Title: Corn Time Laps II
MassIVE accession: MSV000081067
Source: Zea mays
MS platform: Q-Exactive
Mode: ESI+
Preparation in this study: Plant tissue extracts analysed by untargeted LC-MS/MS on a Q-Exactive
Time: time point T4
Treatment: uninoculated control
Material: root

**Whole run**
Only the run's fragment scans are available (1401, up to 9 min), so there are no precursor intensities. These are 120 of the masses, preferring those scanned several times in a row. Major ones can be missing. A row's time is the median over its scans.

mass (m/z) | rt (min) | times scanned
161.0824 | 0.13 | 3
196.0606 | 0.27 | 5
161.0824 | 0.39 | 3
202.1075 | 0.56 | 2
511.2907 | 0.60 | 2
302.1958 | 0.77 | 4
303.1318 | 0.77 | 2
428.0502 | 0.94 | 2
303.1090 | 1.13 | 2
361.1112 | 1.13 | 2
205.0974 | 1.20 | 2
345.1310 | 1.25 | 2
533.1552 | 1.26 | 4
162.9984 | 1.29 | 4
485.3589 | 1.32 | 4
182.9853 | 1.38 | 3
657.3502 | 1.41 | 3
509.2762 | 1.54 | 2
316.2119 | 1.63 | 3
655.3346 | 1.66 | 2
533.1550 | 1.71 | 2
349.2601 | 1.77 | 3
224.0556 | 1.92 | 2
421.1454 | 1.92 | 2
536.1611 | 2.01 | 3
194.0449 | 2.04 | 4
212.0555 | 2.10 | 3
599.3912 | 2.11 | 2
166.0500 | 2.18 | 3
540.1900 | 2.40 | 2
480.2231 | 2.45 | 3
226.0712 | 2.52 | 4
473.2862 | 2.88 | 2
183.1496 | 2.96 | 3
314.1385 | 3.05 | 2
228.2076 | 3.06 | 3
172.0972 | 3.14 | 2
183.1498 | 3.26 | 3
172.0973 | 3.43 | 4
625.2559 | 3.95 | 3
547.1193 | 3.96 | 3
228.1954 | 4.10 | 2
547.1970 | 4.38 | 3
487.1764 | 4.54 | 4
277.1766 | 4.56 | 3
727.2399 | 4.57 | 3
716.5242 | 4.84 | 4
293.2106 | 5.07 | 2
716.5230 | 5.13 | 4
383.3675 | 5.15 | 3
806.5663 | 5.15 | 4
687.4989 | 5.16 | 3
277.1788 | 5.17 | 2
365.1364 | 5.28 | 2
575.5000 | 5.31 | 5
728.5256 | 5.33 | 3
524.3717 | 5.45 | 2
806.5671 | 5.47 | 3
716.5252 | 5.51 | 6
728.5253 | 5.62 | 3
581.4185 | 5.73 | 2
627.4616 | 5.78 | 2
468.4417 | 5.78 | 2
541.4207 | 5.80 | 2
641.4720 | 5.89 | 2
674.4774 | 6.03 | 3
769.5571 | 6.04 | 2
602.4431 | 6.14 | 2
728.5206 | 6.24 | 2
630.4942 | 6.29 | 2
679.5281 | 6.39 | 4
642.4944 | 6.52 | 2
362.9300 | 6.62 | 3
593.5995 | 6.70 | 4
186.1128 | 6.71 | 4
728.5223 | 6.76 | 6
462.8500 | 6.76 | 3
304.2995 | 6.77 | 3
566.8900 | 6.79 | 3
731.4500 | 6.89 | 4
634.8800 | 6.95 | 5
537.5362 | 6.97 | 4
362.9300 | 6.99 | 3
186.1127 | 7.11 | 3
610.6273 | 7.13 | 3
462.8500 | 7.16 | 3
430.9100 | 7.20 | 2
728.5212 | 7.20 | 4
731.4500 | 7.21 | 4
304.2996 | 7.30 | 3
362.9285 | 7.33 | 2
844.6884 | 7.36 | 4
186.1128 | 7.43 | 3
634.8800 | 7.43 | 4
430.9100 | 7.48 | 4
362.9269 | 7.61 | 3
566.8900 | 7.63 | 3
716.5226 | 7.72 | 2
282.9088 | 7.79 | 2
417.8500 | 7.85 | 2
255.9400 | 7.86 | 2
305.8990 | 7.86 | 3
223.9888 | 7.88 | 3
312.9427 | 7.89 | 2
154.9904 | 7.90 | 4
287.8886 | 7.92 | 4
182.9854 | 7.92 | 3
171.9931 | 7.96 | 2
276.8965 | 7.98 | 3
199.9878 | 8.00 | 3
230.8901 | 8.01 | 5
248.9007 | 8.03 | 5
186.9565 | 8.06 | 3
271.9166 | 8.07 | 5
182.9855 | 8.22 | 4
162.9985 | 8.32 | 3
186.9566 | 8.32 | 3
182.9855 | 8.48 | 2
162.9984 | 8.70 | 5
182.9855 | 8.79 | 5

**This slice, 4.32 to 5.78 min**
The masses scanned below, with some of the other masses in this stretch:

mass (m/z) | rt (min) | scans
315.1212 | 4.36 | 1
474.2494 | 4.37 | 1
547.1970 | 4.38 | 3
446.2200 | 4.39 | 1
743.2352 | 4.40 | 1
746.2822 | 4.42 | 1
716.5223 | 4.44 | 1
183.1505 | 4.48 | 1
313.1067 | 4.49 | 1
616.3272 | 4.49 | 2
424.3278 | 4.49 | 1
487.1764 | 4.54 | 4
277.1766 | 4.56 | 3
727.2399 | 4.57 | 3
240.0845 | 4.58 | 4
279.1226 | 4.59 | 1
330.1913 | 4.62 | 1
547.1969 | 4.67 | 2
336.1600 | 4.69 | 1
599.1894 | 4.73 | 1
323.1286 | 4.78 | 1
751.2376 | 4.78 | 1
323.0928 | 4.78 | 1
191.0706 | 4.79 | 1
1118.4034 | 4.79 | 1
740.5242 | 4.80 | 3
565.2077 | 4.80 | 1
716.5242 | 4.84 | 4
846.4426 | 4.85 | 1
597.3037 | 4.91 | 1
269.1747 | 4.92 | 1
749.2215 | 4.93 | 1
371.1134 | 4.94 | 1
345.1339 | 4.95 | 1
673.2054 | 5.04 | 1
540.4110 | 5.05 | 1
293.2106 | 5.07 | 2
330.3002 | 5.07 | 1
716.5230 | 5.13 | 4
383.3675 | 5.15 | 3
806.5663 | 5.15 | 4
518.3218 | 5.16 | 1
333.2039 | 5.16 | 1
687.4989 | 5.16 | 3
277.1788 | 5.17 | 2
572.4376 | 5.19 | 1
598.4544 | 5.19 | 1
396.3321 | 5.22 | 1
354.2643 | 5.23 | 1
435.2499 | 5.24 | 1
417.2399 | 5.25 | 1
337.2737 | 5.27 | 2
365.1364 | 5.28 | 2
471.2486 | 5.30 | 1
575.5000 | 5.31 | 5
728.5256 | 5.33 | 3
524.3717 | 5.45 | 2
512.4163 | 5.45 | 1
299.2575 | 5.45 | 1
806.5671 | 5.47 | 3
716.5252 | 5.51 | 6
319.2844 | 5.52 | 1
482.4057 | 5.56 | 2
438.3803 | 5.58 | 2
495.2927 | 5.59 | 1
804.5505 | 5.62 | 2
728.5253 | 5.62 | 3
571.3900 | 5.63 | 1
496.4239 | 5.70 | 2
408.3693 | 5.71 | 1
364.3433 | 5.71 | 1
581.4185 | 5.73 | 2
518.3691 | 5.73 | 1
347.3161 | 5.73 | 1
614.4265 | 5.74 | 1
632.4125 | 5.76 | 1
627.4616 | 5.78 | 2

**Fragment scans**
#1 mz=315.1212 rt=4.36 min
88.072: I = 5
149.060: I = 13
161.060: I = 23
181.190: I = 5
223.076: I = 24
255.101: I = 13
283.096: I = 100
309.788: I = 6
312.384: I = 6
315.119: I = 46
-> Precursor loses CH4O to 283.096, C2H4O2 to 255.101. Formula candidates: C18H19O5+ 0.31. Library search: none.

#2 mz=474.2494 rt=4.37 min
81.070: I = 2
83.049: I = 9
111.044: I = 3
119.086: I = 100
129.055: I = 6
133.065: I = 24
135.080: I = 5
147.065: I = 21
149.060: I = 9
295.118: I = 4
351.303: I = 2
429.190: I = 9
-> Best formula C25H33N5O3 as [M+Na]+; not identified further.
Annotated peaks: 83.049 C5H7O+; 119.086 C9H11+; 129.055 C6H9O3+; 133.065 C9H9O+; 135.080 C9H11O+; 147.065 C5H8N4Na+; 149.060 C9H9O2+; 429.190 C23H26N4NaO3+ loss of C2H7N

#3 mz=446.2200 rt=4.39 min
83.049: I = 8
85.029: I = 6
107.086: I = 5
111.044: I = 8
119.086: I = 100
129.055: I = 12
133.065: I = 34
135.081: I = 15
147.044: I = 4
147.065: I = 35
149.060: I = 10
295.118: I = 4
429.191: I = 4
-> Level 4: C24H28O7 | [M+NH4]+.
Annotated peaks: 83.049 C5H7O+; 85.029 C4H5O2+; 107.086 C8H11+; 111.044 C6H7O2+; 119.086 C9H11+; 129.055 C6H9O3+; 133.065 C9H9O+; 135.081 C9H11O+; 147.065 C6H11O4+; 149.060 C9H9O2+

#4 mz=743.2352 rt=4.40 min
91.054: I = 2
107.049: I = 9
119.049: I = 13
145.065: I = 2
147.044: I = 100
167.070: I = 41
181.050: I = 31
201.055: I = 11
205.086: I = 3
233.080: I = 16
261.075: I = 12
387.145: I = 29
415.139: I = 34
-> Formula candidates: C40H39O14+ 0.36; C33H43O19+ 0.13. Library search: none.

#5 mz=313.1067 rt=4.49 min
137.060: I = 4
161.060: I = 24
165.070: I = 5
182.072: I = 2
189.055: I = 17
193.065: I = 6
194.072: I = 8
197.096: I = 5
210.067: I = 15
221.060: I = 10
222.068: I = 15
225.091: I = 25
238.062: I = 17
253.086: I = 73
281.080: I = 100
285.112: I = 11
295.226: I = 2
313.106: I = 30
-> Ion formula C18H17O5+; adduct and structure open. (p = 1.00).
Annotated peaks: 161.060 C10H9O2+ loss of C8H8O3; 165.070 C13H9+ loss of C5H8O5; 189.055 C11H9O3+ loss of C7H8O2; 193.065 C14H9O+ loss of C4H8O4; 197.096 C14H13O+ loss of C4H4O4; 210.067 C14H10O2+•; 221.060 C15H9O2+ loss of C3H8O3; 222.068 C15H10O2+•; 225.091 C15H13O2+ loss of C3H4O3; 238.062 C15H10O3+•; 253.086 C16H13O3+ loss of C2H4O2; 281.080 C17H13O4+ loss of CH4O; 285.112 C17H17O4+ loss of CO; 313.106 C18H17O5+ (precursor)

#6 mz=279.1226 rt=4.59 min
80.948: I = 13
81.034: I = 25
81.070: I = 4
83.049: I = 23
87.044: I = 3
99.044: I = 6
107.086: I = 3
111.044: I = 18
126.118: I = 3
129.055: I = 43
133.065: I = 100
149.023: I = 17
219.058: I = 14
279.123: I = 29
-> Ion formula C15H19O5+; adduct and structure open. (p = 1.00).
Annotated peaks: 81.034 C5H5O+ loss of C10H14O4; 83.049 C5H7O+ loss of C10H12O4; 99.044 C5H7O2+ loss of C10H12O3; 111.044 C6H7O2+ loss of C9H12O3; 129.055 C6H9O3+ loss of C9H10O2; 133.065 C9H9O+ loss of C6H10O4; 149.023 C8H5O3+ loss of C7H14O2; 279.123 C15H19O5+ (precursor)

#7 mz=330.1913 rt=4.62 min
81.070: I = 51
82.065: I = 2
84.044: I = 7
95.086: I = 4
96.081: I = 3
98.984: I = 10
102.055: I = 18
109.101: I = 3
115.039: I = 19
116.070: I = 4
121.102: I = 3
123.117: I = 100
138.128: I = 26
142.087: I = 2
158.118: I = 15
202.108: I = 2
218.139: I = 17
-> Likely formula C16H27NO6 ([M+H]+, ion C16H28NO6+). (p = 0.93). Likely class: Fatty Acyls.
Annotated peaks: 81.070 C6H9+; 84.044 C4H6NO+; 102.055 C4H8NO2+; 115.039 C5H7O3+; 116.070 C5H10NO2+; 123.117 C9H15+; 138.128 C9H16N+ loss of C7H12O6; 158.118 C8H16NO2+ loss of C8H12O4; 218.139 C10H20NO4+ loss of C6H8O2

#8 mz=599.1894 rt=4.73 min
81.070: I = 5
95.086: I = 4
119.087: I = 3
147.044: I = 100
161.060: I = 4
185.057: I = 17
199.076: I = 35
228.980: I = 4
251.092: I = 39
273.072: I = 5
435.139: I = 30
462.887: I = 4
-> Fragments with one fitting formula: 81.070 C6H9+. Formula candidates: C20H36N2NaO17+ 0.11. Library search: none.

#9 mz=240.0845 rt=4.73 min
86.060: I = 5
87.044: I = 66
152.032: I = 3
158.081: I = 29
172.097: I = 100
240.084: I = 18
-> Likely formula C9H15NO5 ([M+Na]+, ion C9H15NNaO5+). (p = 0.92). Likely class: Carboxylic acids and derivatives. Another ion of the same compound would help confirm this.
Annotated peaks: 86.060 C4H8NO+ loss of C5H7NaO4; 87.044 C4H7O2+ loss of C5H8NNaO3; 158.081 C7H12NO3+ loss of C2H3NaO2; 172.097 C8H14NO3+ loss of CHNaO2; 240.084 C9H15NNaO5+ (precursor)

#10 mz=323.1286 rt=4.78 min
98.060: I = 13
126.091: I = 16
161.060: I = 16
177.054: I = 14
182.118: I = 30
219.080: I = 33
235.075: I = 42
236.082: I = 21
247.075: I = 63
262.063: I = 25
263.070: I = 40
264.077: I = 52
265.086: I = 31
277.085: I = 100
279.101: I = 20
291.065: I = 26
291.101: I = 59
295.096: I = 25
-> Likely formula C20H18O4 ([M+H]+, ion C20H19O4+). (p = 0.73).
Annotated peaks: 161.060 C10H9O2+ loss of C10H10O2; 177.054 C10H9O3+ loss of C10H10O; 219.080 C16H11O+ loss of C4H8O3; 235.075 C16H11O2+ loss of C4H8O2; 236.082 C16H12O2+•; 247.075 C17H11O2+ loss of C3H8O2; 262.063 C17H10O3+•; 263.070 C17H11O3+ loss of C3H8O; 264.077 C17H12O3+•; 265.086 C17H13O3+ loss of C3H6O; 277.085 C18H13O3+ loss of C2H6O; 279.101 C18H15O3+ loss of C2H4O; 291.101 C19H15O3+ loss of CH4O; 295.096 C18H15O4+ loss of C2H4

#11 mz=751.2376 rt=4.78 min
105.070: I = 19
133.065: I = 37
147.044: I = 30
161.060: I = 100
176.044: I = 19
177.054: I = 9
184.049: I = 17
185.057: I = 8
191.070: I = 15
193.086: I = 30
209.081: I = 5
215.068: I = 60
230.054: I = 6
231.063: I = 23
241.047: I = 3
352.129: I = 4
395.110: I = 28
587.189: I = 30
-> Likely formula C40H40O13 ([M+Na]+, ion C40H40NaO13+). (p = 0.94).
Annotated peaks: 105.070 C8H9+; 133.065 C9H9O+; 147.044 C9H7O2+; 161.060 C10H9O2+; 176.044 C8H9NaO3+•; 177.054 C10H9O3+; 184.049 C10H9NaO2+•; 185.057 C10H10NaO2+; 191.070 C11H11O3+; 193.086 C11H13O3+; 209.081 C11H13O4+; 215.068 C11H12NaO3+; 231.063 C11H12NaO4+; 395.110 C20H20NaO7+

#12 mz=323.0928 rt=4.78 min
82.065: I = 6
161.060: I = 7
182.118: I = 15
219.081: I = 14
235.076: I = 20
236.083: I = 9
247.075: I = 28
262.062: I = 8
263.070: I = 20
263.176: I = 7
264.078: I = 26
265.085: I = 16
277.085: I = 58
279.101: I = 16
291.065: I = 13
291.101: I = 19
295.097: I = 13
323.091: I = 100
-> Likely formula C19H14O5 ([M+H]+, ion C19H15O5+). (p = 0.73).
Annotated peaks: 161.060 C10H9O2+ loss of C9H6O3; 219.081 C16H11O+ loss of C3H4O4; 235.076 C16H11O2+ loss of C3H4O3; 236.083 C16H12O2+•; 247.075 C17H11O2+ loss of C2H4O3; 262.062 C17H10O3+•; 263.070 C17H11O3+ loss of C2H4O2; 264.078 C17H12O3+•; 265.085 C17H13O3+ loss of C2H2O2; 277.085 C18H13O3+ loss of CH2O2; 279.101 C18H15O3+ loss of CO2; 291.065 C18H11O4+ loss of CH4O; 295.097 C18H15O4+ loss of CO; 323.091 C19H15O5+ (precursor)

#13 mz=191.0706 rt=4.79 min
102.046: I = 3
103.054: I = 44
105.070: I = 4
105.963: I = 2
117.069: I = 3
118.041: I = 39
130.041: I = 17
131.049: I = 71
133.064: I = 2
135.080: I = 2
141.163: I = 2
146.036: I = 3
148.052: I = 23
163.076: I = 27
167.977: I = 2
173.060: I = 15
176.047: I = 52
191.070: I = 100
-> Ion formula C11H11O3+; adduct and structure open. (p = 1.00).
Annotated peaks: 103.054 C8H7+ loss of C3H4O3; 105.070 C8H9+ loss of C3H2O3; 118.041 C8H6O+•; 130.041 C9H6O+•; 131.049 C9H7O+ loss of C2H4O2; 148.052 C9H8O2+•; 163.076 C10H11O2+ loss of CO; 173.060 C11H9O2+ loss of H2O; 176.047 C10H8O3+•; 191.070 C11H11O3+ (precursor)

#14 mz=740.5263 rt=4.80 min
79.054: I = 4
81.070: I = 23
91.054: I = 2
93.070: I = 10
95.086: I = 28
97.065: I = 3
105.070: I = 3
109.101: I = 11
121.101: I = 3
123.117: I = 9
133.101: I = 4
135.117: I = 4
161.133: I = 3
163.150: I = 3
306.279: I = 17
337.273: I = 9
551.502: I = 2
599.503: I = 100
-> Lipid: PE 36:4 (C41H74NO8P, [M+H]+).
Annotated peaks: 81.070 C6H9+; 93.070 C7H9+; 95.086 C7H11+; 109.101 C8H13+; 123.117 C9H15+; 133.101 C10H13+; 135.117 C10H15+; 306.279 C20H36NO+; 337.273 C21H37O3+; 599.503 C39H67O4+ loss of C2H8NO4P

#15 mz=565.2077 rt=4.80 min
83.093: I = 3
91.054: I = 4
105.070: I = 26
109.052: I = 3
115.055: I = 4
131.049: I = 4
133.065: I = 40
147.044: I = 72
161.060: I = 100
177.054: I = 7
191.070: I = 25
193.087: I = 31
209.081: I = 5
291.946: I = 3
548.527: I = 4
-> Ion formula probably C31H33O10+. (p = 0.82).
Ranked candidates: COc1cc(C(O)C(C)Oc2c(OC)cc(C=CCOC(=O)C=Cc3ccc(O)cc3)cc2OC)cc2c1OCO2 as [M+H]+ (in silico) 8%; COc1cc(C(O)C(COC(=O)C=Cc2ccc(O)cc2)Oc2c(OC)cc(C=CCO)cc2OC)cc(OC)c1O as [M+H-H2O]+ (in silico) 3%; something else 89%
Annotated peaks: 105.070 C8H9+; 131.049 C9H7O+; 133.065 C9H9O+; 147.044 C9H7O2+; 161.060 C10H9O2+; 177.054 C10H9O3+; 191.070 C11H11O3+; 193.087 C11H13O3+; 209.081 C11H13O4+

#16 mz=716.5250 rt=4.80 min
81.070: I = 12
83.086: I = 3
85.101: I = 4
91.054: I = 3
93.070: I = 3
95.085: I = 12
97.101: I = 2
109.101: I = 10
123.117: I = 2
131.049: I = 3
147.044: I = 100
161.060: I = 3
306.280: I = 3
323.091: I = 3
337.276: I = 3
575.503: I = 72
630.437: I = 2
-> Level 3: PE 34:2 | C39H74NO8P | [M+H]+.
Annotated peaks: 81.070 C6H9+; 85.101 C6H13+; 95.085 C7H11+; 109.101 C8H13+; 147.044 C9H7O2+; 575.503 C37H67O4+ loss of C2H8NO4P

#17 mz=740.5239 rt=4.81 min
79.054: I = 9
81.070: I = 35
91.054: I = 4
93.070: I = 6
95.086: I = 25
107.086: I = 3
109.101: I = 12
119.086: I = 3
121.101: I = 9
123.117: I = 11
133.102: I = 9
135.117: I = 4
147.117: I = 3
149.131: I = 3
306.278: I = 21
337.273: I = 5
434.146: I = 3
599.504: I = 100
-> Level 3: PE 36:4 | C41H74NO8P | [M+H]+.
Annotated peaks: 79.054 C6H7+; 81.070 C6H9+; 93.070 C7H9+; 95.086 C7H11+; 109.101 C8H13+; 121.101 C9H13+; 123.117 C9H15+; 133.102 C10H13+; 135.117 C10H15+; 306.278 C20H36NO+; 337.273 C21H37O3+; 599.504 C39H67O4+ loss of C2H8NO4P

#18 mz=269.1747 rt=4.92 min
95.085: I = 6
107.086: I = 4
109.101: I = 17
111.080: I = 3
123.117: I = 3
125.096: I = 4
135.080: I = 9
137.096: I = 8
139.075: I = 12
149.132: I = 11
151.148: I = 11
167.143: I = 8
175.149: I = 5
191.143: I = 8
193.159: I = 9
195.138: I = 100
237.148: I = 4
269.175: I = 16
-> Likely formula C15H24O4 ([M+H]+, ion C15H25O4+). (p = 0.91).
Annotated peaks: 95.085 C7H11+ loss of C8H14O4; 107.086 C8H11+ loss of C7H14O4; 109.101 C8H13+ loss of C7H12O4; 125.096 C8H13O+ loss of C7H12O3; 135.080 C9H11O+ loss of C6H14O3; 137.096 C9H13O+ loss of C6H12O3; 139.075 C8H11O2+ loss of C7H14O2; 149.132 C11H17+ loss of C4H8O4; 151.148 C11H19+ loss of C4H6O4; 167.143 C11H19O+ loss of C4H6O3; 175.149 C13H19+ loss of C2H6O4; 191.143 C13H19O+ loss of C2H6O3; 193.159 C13H21O+ loss of C2H4O3; 195.138 C12H19O2+ loss of C3H6O2; 237.148 C14H21O3+ loss of CH4O; 269.175 C15H25O4+ (precursor)

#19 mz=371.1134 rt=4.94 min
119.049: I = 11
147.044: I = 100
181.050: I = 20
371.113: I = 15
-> Likely formula C20H18O7 ([M+H]+, ion C20H19O7+). (p = 0.75).
Ranked candidates for C20H18O7 [M+H]+: COc1cc(C=CC(=O)OC(=O)C=Cc2ccc(O)cc2)cc(OC)c1O 10%; COc1cc(C=CC(=O)Oc2ccc(C=CC(=O)O)cc2)cc(OC)c1O (in silico) 5%; COc1cc(C=CC(=O)O)cc(OC)c1OC(=O)C=Cc1ccc(O)cc1 (in silico) 3%; something else 82%
Annotated peaks: 119.049 C8H7O+; 147.044 C9H7O2+; 181.050 C9H9O4+ loss of C11H10O3; 371.113 C20H19O7+ (precursor)

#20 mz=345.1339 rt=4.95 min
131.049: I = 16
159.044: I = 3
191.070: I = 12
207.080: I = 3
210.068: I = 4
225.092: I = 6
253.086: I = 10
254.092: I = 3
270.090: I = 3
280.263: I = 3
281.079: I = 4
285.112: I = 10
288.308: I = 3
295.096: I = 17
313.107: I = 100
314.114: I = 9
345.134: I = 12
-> Ion formula C19H21O6+; adduct and structure open. (p = 0.99).
Annotated peaks: 131.049 C9H7O+; 191.070 C11H11O3+ loss of C8H10O3; 225.092 C15H13O2+ loss of C4H8O4; 253.086 C16H13O3+ loss of C3H8O3; 285.112 C17H17O4+ loss of C2H4O2; 295.096 C18H15O4+; 313.107 C18H17O5+ loss of CH4O; 345.134 C19H21O6+ (precursor)

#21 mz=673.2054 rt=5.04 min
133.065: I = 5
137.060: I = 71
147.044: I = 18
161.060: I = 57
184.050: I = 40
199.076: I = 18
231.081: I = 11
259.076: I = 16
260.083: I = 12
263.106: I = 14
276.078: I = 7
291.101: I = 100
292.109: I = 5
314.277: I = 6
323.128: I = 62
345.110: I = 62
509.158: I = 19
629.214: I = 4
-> Likely formula C38H34O10 ([M+Na]+, ion C38H34NaO10+). (p = 0.99).
Ranked candidates for C38H34O10 [M+Na]+: COc1cc(C2Oc3c(OC)cc(C=CCOC(=O)C=Cc4ccc(O)cc4)cc3C2COC(=O)C=Cc2ccc(O)cc2)ccc1O (in silico) 11%; COc1cc(C2Oc3c(ccc(C=CCOC(=O)C=Cc4ccc(O)cc4)c3OC)C2COC(=O)C=Cc2ccc(O)cc2)ccc1O (in silico) 3%; something else 86%
Annotated peaks: 133.065 C9H9O+; 137.060 C8H9O2+; 147.044 C9H7O2+; 161.060 C10H9O2+; 184.050 C10H9NaO2+•; 199.076 C13H11O2+; 231.081 C17H11O+; 259.076 C18H11O2+; 260.083 C18H12O2+•; 263.106 C18H15O2+; 291.101 C19H15O3+; 323.128 C20H19O4+; 345.110 C20H18NaO4+; 629.214 C37H34NaO8+ loss of CO2

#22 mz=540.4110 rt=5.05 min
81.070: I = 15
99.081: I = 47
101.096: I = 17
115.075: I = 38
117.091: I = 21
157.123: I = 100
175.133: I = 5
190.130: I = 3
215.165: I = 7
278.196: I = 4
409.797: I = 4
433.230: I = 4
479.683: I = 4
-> Likely formula C27H54O9 ([M+NH4]+, ion C27H58NO9+). (p = 0.97). Likely class: Organooxygen compounds.
Ranked candidates for C27H54O9 [M+NH4]+: C=CCOCC(C)OCC(C)OCC(C)OCC(C)OCC(C)OCC(C)OCC(C)OCC(C)O (in silico) 20%; something else 80%
Annotated peaks: 81.070 C6H9+; 99.081 C6H11O+; 101.096 C6H13O+; 115.075 C6H11O2+; 117.091 C6H13O2+; 157.123 C9H17O2+; 175.133 C9H19O3+; 215.165 C12H23O3+

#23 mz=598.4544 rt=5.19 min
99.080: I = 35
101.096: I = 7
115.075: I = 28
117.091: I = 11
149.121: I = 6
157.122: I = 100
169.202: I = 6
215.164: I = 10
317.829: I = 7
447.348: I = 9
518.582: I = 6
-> Likely formula C30H60O10 ([M+NH4]+, ion C30H64NO10+). (p = 0.88).
Ranked candidates for C30H60O10 [M+NH4]+: C=CCOCC(C)OCC(C)OCC(C)OCC(C)OCC(C)OCC(C)OCC(C)OCC(C)OCC(C)O (in silico) 16%; C=CCOC(C)COC(C)COC(C)COC(C)COC(C)COC(C)COC(C)COC(C)COC(C)CO (in silico) 4%; 1,5,9,13,17,21,25,29,33,37-decaoxacyclotetracontane, C1COCCCOCCCOCCCOCCCOCCCOCCCOCCCOCCCOCCCOC1 3%; something else 77%
Annotated peaks: 99.080 C6H11O+; 101.096 C6H13O+; 115.075 C6H11O2+; 117.091 C6H13O2+; 157.122 C9H17O2+; 215.164 C12H23O3+

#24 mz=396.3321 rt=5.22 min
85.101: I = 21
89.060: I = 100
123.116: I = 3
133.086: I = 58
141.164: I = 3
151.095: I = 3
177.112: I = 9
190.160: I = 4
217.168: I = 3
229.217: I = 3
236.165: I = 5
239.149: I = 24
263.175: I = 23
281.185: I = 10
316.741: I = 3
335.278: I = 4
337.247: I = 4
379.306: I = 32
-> Likely formula C20H42O6 ([M+NH4]+, ion C20H46NO6+). (p = 0.95). Likely class: Organooxygen compounds.
Ranked candidates for C20H42O6 [M+NH4]+: 2-[2-[2-[2-(2-decoxyethoxy)ethoxy]ethoxy]ethoxy]ethanol, CCCCCCCCCCOCCOCCOCCOCCOCCO 45%; CCCCCCC(C)CCOCCOCCOCCOCCOCCO 7%; CCC(C)CCCCCCOCCOCCOCCOCCOCCO 6%; CC(C)CCCC(C)CCOCCOCCOCCOCCOCCO 5%; CC(C)CCCCCCCOCCOCCOCCOCCOCCO 3%; something else 34%
Annotated peaks: 85.101 C6H13+; 89.060 C4H9O2+; 133.086 C6H13O3+; 177.112 C8H17O4+; 239.149 C10H23O6+ loss of C10H23N; 379.306 C20H43O6+ loss of NH3

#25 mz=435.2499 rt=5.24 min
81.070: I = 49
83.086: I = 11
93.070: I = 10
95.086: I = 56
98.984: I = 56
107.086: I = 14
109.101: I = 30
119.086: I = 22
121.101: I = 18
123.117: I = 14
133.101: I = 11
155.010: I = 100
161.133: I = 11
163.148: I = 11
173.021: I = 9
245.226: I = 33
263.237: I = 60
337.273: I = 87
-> Tentatively the lipid LPA 18:2 (C21H39O7P, [M+H]+). (p = 0.50).
Annotated peaks: 81.070 C6H9+; 83.086 C6H11+; 93.070 C7H9+; 95.086 C7H11+; 98.984 H4O4P+; 107.086 C8H11+; 109.101 C8H13+; 119.086 C9H11+; 121.101 C9H13+; 123.117 C9H15+; 133.101 C10H13+; 155.010 C3H8O5P+; 161.133 C12H17+; 163.148 C12H19+; 173.021 C3H10O6P+; 245.226 C18H29+; 263.237 C18H31O+ loss of C3H9O6P; 337.273 C21H37O3+ loss of H3PO4

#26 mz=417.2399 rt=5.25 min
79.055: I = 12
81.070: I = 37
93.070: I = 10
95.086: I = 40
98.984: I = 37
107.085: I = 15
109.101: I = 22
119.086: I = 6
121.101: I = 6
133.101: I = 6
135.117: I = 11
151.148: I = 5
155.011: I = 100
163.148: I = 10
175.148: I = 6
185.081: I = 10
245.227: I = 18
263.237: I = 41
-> Elutes with scan 25, and the two masses fit one molecule, C21H39O7P, as [M+H]+ there and [M+H-H2O]+ here. That would make the ion C21H38O6P+.
Ranked candidates for C21H37O6P [M+H]+: CPA(18:2(9Z,12Z)/0:0), CCCCCC=CCC=CCCCCCCCC(=O)OCC1COP(=O)(O)O1 43%; something else 57%
Annotated peaks: 79.055 C6H7+; 81.070 C6H9+; 93.070 C7H9+; 95.086 C7H11+; 98.984 H4O4P+; 107.085 C8H11+; 109.101 C8H13+; 119.086 C9H11+; 121.101 C9H13+; 133.101 C10H13+; 135.117 C10H15+; 151.148 C11H19+; 155.011 C3H8O5P+; 163.148 C12H19+; 175.148 C13H19+; 245.227 C18H29+ loss of C3H9O6P; 263.237 C18H31O+ loss of C3H7O5P

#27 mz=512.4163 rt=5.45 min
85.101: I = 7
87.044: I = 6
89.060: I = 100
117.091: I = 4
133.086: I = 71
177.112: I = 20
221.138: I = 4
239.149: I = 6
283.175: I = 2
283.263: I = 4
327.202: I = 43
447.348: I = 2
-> Likely formula C26H54O8 ([M+NH4]+, ion C26H58NO8+). (p = 0.95). Likely class: Organooxygen compounds.
Annotated peaks: 85.101 C6H13+; 87.044 C4H7O2+; 89.060 C4H9O2+; 133.086 C6H13O3+; 177.112 C8H17O4+; 239.149 C10H23O6+; 327.202 C14H31O8+ loss of C12H27N

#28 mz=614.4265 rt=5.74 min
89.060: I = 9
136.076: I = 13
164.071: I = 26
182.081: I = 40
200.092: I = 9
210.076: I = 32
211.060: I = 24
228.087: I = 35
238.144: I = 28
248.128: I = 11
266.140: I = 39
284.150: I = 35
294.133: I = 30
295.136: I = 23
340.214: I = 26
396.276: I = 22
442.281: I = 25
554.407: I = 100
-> Likely formula C33H59NO9 ([M+H]+, ion C33H60NO9+). (p = 0.80).
Annotated peaks: 136.076 C8H10NO+; 164.071 C9H10NO2+; 182.081 C9H12NO3+; 200.092 C9H14NO4+; 210.076 C10H12NO4+; 211.060 C10H11O5+; 228.087 C10H14NO5+; 238.144 C13H20NO3+; 248.128 C14H18NO3+; 266.140 C14H20NO4+; 284.150 C14H22NO5+; 294.133 C15H20NO5+; 340.214 C18H30NO5+; 396.276 C22H38NO5+; 442.281 C23H40NO7+ loss of C10H20O2; 554.407 C31H56NO7+ loss of C2H4O2

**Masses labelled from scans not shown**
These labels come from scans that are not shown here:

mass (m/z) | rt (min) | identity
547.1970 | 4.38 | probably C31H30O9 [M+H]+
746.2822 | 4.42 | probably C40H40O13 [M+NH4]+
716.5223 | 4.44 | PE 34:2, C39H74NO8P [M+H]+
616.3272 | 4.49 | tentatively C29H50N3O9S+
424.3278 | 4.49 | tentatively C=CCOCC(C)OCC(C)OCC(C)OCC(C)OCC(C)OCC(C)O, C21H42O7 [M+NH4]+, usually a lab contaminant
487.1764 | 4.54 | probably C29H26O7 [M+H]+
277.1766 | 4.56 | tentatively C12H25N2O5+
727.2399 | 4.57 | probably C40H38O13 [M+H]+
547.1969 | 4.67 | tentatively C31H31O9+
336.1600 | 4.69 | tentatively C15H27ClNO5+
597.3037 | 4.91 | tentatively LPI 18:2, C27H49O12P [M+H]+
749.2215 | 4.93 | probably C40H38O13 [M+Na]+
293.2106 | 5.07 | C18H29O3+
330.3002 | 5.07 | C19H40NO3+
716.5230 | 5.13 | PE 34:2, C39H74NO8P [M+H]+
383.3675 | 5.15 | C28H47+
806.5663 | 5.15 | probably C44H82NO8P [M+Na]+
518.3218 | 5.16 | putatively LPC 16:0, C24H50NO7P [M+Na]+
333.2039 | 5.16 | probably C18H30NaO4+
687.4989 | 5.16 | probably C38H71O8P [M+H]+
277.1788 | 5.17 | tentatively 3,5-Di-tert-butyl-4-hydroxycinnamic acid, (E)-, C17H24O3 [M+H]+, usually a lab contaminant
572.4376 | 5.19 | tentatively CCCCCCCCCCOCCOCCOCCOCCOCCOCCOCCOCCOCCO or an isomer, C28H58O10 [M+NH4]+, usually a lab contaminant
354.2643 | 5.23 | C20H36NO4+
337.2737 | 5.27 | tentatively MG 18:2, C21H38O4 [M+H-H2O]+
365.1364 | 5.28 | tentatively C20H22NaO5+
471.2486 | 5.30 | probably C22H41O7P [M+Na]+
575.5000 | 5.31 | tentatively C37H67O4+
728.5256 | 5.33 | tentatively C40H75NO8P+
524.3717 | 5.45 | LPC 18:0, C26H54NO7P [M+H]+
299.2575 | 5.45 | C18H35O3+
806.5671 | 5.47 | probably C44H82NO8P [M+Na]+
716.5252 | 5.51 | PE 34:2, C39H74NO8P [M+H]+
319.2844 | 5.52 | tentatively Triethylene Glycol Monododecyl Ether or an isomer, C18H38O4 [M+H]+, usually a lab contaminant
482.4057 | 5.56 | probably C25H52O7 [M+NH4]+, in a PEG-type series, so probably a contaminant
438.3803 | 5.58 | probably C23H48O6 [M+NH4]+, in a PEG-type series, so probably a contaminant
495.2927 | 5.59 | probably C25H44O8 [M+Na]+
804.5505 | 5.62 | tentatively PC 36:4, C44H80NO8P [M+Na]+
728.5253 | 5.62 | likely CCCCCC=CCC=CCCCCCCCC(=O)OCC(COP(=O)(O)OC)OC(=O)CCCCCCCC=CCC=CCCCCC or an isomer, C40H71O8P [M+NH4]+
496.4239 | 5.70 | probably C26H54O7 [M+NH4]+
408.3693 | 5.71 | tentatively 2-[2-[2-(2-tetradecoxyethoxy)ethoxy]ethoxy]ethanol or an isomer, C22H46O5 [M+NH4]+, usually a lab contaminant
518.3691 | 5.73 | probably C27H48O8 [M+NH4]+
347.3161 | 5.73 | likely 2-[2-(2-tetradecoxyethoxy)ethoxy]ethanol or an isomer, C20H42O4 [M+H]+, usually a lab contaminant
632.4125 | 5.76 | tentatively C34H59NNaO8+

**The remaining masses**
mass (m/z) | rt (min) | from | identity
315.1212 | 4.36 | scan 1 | unknown
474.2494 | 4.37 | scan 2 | probably C25H33N5O3 [M+Na]+
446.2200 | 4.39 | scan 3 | probably C24H28O7 [M+NH4]+
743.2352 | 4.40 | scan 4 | unknown
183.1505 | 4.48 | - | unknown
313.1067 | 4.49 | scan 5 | C18H17O5+
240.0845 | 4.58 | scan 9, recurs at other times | probably C9H15NO5 [M+Na]+ (perhaps background, or a peak's tail)
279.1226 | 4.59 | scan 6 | C15H19O5+
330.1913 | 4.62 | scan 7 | probably C16H27NO6 [M+H]+
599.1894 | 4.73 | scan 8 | unknown
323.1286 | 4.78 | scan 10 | probably C20H18O4 [M+H]+
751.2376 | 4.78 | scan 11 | probably C40H40O13 [M+Na]+
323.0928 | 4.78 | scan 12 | probably C19H14O5 [M+H]+
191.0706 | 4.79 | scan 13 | C11H11O3+
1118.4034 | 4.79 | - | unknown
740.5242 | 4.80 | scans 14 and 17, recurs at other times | PE 36:4, C41H74NO8P [M+H]+ (perhaps background, or a peak's tail)
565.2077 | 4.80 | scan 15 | tentatively C31H33O10+
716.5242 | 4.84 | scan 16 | PE 34:2, C39H74NO8P [M+H]+
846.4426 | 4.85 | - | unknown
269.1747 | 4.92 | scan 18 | probably C15H24O4 [M+H]+
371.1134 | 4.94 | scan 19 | probably C20H18O7 [M+H]+
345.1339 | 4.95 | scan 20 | C19H21O6+
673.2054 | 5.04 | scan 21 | probably C38H34O10 [M+Na]+
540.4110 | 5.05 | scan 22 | probably C27H54O9 [M+NH4]+
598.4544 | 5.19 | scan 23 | probably C30H60O10 [M+NH4]+
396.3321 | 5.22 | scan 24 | probably C20H42O6 [M+NH4]+
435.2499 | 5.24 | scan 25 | tentatively LPA 18:2, C21H39O7P [M+H]+
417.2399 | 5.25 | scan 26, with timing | probably [M+H-H2O]+ of the molecule that gives 435.2499 (tentatively LPA 18:2)
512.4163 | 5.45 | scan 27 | probably C26H54O8 [M+NH4]+
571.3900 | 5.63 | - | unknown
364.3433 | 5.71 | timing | probably [M+NH4]+ of the molecule that gives 347.3161 (likely 2-[2-(2-tetradecoxyethoxy)ethoxy]ethanol or an isomer), usually a lab contaminant
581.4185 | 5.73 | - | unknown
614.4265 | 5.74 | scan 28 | probably C33H59NO9 [M+H]+
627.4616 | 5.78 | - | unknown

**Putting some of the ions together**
- At 5.24 min, 2 masses probably come from one molecule, tentatively LPA 18:2 (C21H39O7P): 435.2499 [M+H]+ and 417.2399 [M+H-H2O]+.
- At 5.73 min, 2 masses probably come from one molecule, likely 2-[2-(2-tetradecoxyethoxy)ethoxy]ethanol or an isomer (C20H42O4), usually a lab contaminant: 347.3161 [M+H]+ and 364.3433 [M+NH4]+.